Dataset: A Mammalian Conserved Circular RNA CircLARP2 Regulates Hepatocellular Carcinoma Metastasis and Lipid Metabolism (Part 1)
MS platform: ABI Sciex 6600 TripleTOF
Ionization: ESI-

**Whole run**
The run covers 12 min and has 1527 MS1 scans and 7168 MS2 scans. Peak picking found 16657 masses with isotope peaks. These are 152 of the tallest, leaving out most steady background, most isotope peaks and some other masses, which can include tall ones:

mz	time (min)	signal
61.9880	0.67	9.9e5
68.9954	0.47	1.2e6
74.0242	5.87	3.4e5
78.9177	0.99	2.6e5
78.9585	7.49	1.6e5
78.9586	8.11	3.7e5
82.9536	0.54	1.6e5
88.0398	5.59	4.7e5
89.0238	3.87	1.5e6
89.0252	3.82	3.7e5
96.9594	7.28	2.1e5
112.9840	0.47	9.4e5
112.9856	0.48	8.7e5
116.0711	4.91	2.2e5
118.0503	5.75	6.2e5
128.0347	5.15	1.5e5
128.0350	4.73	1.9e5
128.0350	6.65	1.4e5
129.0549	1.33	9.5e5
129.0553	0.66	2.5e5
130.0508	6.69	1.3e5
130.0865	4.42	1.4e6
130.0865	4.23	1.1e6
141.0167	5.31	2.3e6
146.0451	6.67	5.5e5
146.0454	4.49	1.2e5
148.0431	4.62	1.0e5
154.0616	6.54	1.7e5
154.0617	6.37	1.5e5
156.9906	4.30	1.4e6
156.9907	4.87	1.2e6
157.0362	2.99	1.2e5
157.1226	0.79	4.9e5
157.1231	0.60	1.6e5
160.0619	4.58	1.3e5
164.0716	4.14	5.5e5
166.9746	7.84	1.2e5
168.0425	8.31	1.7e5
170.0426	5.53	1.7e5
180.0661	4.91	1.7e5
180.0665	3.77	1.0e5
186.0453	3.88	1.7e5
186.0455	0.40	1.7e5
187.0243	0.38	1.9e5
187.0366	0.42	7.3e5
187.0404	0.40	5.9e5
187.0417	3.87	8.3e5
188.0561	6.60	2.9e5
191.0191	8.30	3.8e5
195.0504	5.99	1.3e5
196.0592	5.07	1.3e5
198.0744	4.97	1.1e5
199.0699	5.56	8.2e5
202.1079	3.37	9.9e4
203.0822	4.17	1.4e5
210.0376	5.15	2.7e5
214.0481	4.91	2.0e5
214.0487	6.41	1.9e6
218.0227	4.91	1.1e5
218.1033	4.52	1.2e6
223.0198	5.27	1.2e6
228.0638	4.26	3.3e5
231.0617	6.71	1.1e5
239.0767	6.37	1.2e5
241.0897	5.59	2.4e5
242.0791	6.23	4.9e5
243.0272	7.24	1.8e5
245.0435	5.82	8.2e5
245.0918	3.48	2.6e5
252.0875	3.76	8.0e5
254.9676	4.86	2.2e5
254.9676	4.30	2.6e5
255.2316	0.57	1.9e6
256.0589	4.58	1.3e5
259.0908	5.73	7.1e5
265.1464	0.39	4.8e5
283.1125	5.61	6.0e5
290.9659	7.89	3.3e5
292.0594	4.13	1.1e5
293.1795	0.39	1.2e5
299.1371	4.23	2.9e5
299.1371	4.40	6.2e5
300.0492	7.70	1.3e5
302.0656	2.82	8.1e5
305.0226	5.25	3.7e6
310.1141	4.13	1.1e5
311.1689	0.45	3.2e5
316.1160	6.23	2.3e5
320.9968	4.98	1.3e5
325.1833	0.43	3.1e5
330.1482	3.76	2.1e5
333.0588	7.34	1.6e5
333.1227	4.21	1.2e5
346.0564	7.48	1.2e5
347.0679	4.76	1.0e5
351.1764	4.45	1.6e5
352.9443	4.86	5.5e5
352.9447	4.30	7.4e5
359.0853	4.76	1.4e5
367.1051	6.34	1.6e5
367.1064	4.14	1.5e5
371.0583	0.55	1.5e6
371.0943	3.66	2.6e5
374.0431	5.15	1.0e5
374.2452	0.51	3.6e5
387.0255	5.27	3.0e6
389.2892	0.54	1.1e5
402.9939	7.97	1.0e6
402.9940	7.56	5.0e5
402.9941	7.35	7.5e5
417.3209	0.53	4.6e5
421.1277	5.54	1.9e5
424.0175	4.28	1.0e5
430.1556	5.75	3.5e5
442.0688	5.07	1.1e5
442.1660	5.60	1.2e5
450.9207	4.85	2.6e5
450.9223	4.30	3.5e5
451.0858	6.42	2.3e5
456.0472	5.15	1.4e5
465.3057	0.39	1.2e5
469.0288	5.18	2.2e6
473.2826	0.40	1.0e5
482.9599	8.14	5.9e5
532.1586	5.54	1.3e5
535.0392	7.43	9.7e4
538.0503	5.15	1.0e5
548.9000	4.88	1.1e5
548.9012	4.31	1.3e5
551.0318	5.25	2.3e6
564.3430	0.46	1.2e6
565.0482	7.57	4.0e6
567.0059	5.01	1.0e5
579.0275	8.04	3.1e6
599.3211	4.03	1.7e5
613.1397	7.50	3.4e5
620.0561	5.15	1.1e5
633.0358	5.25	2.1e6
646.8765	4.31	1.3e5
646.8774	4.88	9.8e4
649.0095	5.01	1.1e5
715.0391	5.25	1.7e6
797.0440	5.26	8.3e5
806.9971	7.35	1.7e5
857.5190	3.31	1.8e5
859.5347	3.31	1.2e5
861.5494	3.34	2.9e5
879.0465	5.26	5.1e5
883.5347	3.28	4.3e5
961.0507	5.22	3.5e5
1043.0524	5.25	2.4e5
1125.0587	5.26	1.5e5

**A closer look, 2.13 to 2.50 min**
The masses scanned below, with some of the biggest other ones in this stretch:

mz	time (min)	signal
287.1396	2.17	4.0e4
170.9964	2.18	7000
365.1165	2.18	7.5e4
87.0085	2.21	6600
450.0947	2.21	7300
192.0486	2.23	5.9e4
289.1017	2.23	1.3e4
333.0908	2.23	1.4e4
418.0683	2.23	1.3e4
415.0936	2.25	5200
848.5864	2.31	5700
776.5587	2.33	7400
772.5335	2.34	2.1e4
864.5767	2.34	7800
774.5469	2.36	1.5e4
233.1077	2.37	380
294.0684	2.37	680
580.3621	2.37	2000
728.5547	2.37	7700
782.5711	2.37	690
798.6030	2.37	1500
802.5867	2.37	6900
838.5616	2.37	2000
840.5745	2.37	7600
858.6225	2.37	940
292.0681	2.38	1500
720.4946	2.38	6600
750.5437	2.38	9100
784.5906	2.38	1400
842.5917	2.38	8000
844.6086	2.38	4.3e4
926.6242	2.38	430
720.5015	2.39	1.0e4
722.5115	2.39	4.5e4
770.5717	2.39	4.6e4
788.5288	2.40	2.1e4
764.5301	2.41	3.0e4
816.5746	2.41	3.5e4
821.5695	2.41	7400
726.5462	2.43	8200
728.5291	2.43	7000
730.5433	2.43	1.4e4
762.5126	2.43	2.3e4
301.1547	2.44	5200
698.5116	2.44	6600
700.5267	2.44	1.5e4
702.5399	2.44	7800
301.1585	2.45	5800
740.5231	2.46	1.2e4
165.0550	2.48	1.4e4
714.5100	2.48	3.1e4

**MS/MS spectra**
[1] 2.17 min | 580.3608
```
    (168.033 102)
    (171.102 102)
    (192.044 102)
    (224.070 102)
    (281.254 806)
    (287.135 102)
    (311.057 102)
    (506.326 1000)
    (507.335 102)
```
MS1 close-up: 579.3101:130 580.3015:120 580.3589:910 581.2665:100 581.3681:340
Probably LPC 18:1, C26H52NO7P, as [M+CH3COO]-. Estimated probability 0.86.
Peak assignments: 171.102 C9H15O3- | 506.326 C25H49NO7P- (loss of C3H6O2)

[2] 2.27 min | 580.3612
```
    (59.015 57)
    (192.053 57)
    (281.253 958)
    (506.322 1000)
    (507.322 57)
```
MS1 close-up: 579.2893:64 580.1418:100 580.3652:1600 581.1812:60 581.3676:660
Tentatively the lipid LPC 18:1 (C26H52NO7P, [M+CH3COO]-). Estimated probability 0.56.
Peak assignments: 59.015 C2H3O2- | 506.322 C25H49NO7P- (loss of C3H6O2)

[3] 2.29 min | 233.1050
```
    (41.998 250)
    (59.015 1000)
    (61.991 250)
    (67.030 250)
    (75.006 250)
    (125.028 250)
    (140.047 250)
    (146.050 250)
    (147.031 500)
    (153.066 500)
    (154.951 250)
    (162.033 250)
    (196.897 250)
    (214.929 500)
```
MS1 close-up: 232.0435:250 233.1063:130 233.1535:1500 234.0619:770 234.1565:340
Best ion formula, uncertain: C11H13N4O2-. This scan alone may not settle the call. Estimated probability 0.73. The spectrum may be mixed.
Peak assignments: 41.998 CNO- (loss of C10H13N3O) | 59.015 C2H3O2- (loss of C9H10N4) | 67.030 C3H3N2- (loss of C8H10N2O2) | 140.047 C5H6N3O2- (loss of C6H7N) | 153.066 C7H9N2O2- (loss of C4H4N2)

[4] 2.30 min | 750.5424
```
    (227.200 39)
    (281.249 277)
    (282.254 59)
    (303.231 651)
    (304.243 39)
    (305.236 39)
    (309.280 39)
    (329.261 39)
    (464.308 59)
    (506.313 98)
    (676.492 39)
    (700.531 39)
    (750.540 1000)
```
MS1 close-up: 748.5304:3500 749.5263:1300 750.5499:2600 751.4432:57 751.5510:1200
Composition C41H78NNaO7P-; not identified further. This ion alone may not settle the call. Estimated probability 0.95.
Peak assignments: 227.200 C14H27O2- | 281.249 C18H33O2- | 309.280 C20H37O2- | 464.308 C21H48NNaO6P- | 750.540 precursor

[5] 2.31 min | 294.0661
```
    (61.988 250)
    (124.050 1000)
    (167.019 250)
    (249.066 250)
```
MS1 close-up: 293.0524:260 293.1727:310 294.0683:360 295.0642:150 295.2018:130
Best ion formula, uncertain: C13H13ClN3O3-. Estimated probability 0.54.
Peak assignments: 124.050 C5H6N3O- (loss of C8H7ClO2)

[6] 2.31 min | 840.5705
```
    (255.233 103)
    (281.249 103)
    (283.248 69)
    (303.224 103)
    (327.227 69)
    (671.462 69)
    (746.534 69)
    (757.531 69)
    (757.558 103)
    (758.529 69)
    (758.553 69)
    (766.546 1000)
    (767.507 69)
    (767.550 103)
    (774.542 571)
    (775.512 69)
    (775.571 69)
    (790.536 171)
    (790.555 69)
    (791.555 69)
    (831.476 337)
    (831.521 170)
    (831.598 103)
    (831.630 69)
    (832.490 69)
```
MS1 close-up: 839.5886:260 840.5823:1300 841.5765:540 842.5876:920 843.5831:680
Best ion formula, uncertain: C46H83NO10P-. This scan alone may not settle the call.

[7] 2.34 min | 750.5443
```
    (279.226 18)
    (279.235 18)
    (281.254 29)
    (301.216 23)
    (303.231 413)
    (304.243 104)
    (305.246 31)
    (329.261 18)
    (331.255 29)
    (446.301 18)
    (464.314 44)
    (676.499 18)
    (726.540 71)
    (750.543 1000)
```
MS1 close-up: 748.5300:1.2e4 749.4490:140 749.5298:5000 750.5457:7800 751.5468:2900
[M-H]- of C43H78NO7P. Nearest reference: PE O-38:5; the fit is partial.
Peak assignments: 303.231 C20H31O2- | 446.301 C23H45NO5P- | 464.314 C23H47NO6P- | 750.543 precursor

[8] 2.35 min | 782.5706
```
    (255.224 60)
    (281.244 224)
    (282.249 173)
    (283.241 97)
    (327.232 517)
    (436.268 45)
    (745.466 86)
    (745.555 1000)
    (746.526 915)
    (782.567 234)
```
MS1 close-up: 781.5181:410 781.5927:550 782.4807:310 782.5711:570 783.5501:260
Best ion formula, uncertain: C44H81NO8P-. This scan alone may not settle the call. Estimated probability 0.79.
Peak assignments: 283.241 C21H31- | 782.567 precursor

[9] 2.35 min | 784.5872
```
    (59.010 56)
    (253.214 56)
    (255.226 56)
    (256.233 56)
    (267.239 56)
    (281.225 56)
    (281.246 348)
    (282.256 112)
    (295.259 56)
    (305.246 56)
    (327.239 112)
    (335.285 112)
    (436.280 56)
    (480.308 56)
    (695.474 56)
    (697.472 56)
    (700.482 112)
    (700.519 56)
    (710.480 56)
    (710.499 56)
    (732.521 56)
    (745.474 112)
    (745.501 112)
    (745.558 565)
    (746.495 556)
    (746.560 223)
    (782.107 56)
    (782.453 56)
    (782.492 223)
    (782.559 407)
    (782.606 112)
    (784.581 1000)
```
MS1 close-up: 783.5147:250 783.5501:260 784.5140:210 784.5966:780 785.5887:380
Probably PC 36:2, C44H84NO8P, as [M-H]-.

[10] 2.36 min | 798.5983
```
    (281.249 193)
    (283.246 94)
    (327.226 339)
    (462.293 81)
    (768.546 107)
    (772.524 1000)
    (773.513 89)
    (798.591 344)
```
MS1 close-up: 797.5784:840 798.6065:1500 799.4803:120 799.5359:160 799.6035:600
Best ion formula, uncertain: C45H85NO8P-. This scan alone may not settle the call. Much of the strong signal is not assigned to this ion.

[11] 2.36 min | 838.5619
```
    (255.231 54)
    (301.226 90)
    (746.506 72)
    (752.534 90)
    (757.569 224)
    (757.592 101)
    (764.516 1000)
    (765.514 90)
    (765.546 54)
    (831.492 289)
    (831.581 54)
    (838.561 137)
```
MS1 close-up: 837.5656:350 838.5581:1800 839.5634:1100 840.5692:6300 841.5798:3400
Best ion formula, uncertain: C46H81NO10P-. Much of the strong signal is not assigned to this ion.

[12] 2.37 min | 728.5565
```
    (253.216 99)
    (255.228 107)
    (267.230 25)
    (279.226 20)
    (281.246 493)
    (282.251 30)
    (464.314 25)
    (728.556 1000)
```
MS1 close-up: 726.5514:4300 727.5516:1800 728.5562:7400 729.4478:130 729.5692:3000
Composition C41H79NO7P-; not identified further. Estimated probability 1.00.
Peak assignments: 253.216 C16H29O2- | 281.246 C18H33O2- | 464.314 C23H47NO6P- | 728.556 precursor

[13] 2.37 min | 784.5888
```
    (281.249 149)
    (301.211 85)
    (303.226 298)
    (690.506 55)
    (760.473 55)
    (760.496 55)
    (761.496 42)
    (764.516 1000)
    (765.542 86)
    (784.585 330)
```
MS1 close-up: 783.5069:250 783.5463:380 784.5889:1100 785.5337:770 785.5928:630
Best ion formula, uncertain: C44H83NO8P-. Much of the strong signal is not assigned to this ion.

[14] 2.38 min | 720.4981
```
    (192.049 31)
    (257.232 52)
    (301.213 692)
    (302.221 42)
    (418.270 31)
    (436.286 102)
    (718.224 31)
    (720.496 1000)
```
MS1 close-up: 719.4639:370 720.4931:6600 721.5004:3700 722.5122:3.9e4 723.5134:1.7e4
C41H72NO7P, seen as [M-H]-: PE O-36:6. Only the total of carbons and double bonds is known.
Peak assignments: 436.286 C21H43NO6P- | 720.496 precursor

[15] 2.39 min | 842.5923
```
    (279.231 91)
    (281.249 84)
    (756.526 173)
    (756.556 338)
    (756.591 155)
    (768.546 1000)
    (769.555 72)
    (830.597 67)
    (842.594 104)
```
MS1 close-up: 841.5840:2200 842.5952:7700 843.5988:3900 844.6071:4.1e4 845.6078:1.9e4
Composition C46H85NO10P-; not identified further. Much of the strong signal is not assigned to this ion.

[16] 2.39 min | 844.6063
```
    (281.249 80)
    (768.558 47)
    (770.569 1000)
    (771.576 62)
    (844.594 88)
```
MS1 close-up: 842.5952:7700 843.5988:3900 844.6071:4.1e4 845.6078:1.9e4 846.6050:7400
Appears at about the same time as scan 9, and the two masses fit one molecule, C44H84NO8P, as [M-H]- there and [M+CH3COO]- here. Probably PC 36:2, C44H84NO8P, as [M+CH3COO]-. Estimated probability 0.88.
Peak assignments: 281.249 C18H33O2- | 770.569 C43H81NO8P- (loss of C3H6O2)

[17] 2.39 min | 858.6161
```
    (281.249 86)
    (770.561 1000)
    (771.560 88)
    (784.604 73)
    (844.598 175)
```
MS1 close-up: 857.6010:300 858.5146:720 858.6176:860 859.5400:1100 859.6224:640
Appears at about the same time as scan 10, and the two masses fit one molecule, C45H86NO8P, as [M-H]- there and [M+CH3COO]- here. So this ion is probably C47H89NO10P-.
Peak assignments: 281.249 C18H33O2- | 771.560 C43H80O9P- (loss of C4H9NO)

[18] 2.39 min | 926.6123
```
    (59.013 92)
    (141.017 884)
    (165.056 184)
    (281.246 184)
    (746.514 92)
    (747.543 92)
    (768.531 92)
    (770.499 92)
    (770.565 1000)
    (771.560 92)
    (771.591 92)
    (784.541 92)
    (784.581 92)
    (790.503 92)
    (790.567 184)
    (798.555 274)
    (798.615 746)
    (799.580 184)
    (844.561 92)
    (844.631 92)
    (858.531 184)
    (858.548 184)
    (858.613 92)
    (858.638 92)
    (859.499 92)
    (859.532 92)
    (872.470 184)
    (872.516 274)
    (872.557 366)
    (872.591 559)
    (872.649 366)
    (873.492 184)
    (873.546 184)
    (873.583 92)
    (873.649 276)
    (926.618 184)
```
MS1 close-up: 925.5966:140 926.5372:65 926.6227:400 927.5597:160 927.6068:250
Best ion formula, uncertain: C50H89NO12P-. This ion alone may not settle the call.

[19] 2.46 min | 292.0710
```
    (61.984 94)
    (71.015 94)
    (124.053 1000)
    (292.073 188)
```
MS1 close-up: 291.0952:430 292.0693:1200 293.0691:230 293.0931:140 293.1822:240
Best ion formula, uncertain: C10H15ClN3O5-. This ion alone may not settle the call. Estimated probability 0.76.
Peak assignments: 124.053 C4H11ClNO- (loss of C6H4N2O4) | 292.073 precursor

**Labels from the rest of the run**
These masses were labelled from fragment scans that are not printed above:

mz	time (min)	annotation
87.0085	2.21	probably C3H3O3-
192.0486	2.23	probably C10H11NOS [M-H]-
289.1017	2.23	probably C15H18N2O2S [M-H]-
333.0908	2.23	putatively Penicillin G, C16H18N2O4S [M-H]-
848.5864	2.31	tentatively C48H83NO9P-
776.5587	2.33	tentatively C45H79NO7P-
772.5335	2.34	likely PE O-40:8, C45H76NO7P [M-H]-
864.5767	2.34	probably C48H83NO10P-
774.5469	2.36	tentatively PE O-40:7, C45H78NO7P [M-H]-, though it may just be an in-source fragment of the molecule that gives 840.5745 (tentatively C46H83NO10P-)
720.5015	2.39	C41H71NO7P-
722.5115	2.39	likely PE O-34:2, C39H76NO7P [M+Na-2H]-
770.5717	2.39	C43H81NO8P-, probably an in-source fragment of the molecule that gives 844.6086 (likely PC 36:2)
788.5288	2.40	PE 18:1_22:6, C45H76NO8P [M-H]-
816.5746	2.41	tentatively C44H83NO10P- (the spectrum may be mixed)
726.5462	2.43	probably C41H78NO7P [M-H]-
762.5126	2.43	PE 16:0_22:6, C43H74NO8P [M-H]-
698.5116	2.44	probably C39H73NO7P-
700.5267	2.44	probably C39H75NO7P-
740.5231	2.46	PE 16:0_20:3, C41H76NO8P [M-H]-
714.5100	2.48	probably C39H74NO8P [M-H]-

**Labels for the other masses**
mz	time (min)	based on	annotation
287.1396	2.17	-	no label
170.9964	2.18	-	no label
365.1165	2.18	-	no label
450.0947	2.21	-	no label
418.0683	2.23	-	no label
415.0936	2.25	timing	probably [M-H+CH3COONa]- of the molecule that gives 333.0908 (putatively Penicillin G)
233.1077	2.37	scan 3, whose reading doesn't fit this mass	no label
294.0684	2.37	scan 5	tentatively C13H13ClN3O3-
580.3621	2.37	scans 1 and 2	likely LPC 18:1, C26H52NO7P [M+CH3COO]-
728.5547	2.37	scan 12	C41H79NO7P-
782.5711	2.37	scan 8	tentatively C44H81NO8P-
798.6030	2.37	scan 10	tentatively C45H85NO8P- (the spectrum may be mixed), which with 858.6225 fits [M-H]- of C45H86NO8P
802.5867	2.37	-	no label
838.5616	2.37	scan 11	tentatively C46H81NO10P- (the spectrum may be mixed)
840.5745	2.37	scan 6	tentatively C46H83NO10P-
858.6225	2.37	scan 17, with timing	probably [M+CH3COO]- of the molecule that gives 798.6030 (tentatively C45H86NO8P)
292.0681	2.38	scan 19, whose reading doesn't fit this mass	no label
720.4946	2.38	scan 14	putatively PE O-36:6, C41H72NO7P [M-H]-
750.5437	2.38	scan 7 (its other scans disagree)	tentatively PE O-38:5 or an isomer, C43H78NO7P [M-H]-
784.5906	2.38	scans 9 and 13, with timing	probably [M-H]- of the molecule that gives 844.6086 (likely PC 36:2)
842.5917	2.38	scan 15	probably C46H85NO10P- (the spectrum may be mixed)
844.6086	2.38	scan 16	likely PC 36:2, C44H84NO8P [M+CH3COO]-
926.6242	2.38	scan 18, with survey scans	probably an isotope peak of 924.6181, and not the ion that its scan alone suggests
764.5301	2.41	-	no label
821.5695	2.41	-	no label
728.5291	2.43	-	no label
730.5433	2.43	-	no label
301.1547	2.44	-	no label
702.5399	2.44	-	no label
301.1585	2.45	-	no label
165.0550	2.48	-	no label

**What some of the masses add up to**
- At 2.23 min, 2 masses probably come from one molecule, putatively Penicillin G (C16H18N2O4S): 333.0908 [M-H]- and 415.0936 [M-H+CH3COONa]-.
- At 2.37 min, 2 masses probably come from one molecule, C45H86NO8P: 798.6030 [M-H]- and 858.6225 [M+CH3COO]-.
- At 2.38 min, 3 masses probably come from one molecule, likely PC 36:2 (C44H84NO8P): 844.6086 [M+CH3COO]-, 784.5906 [M-H]- and 770.5717 fragment.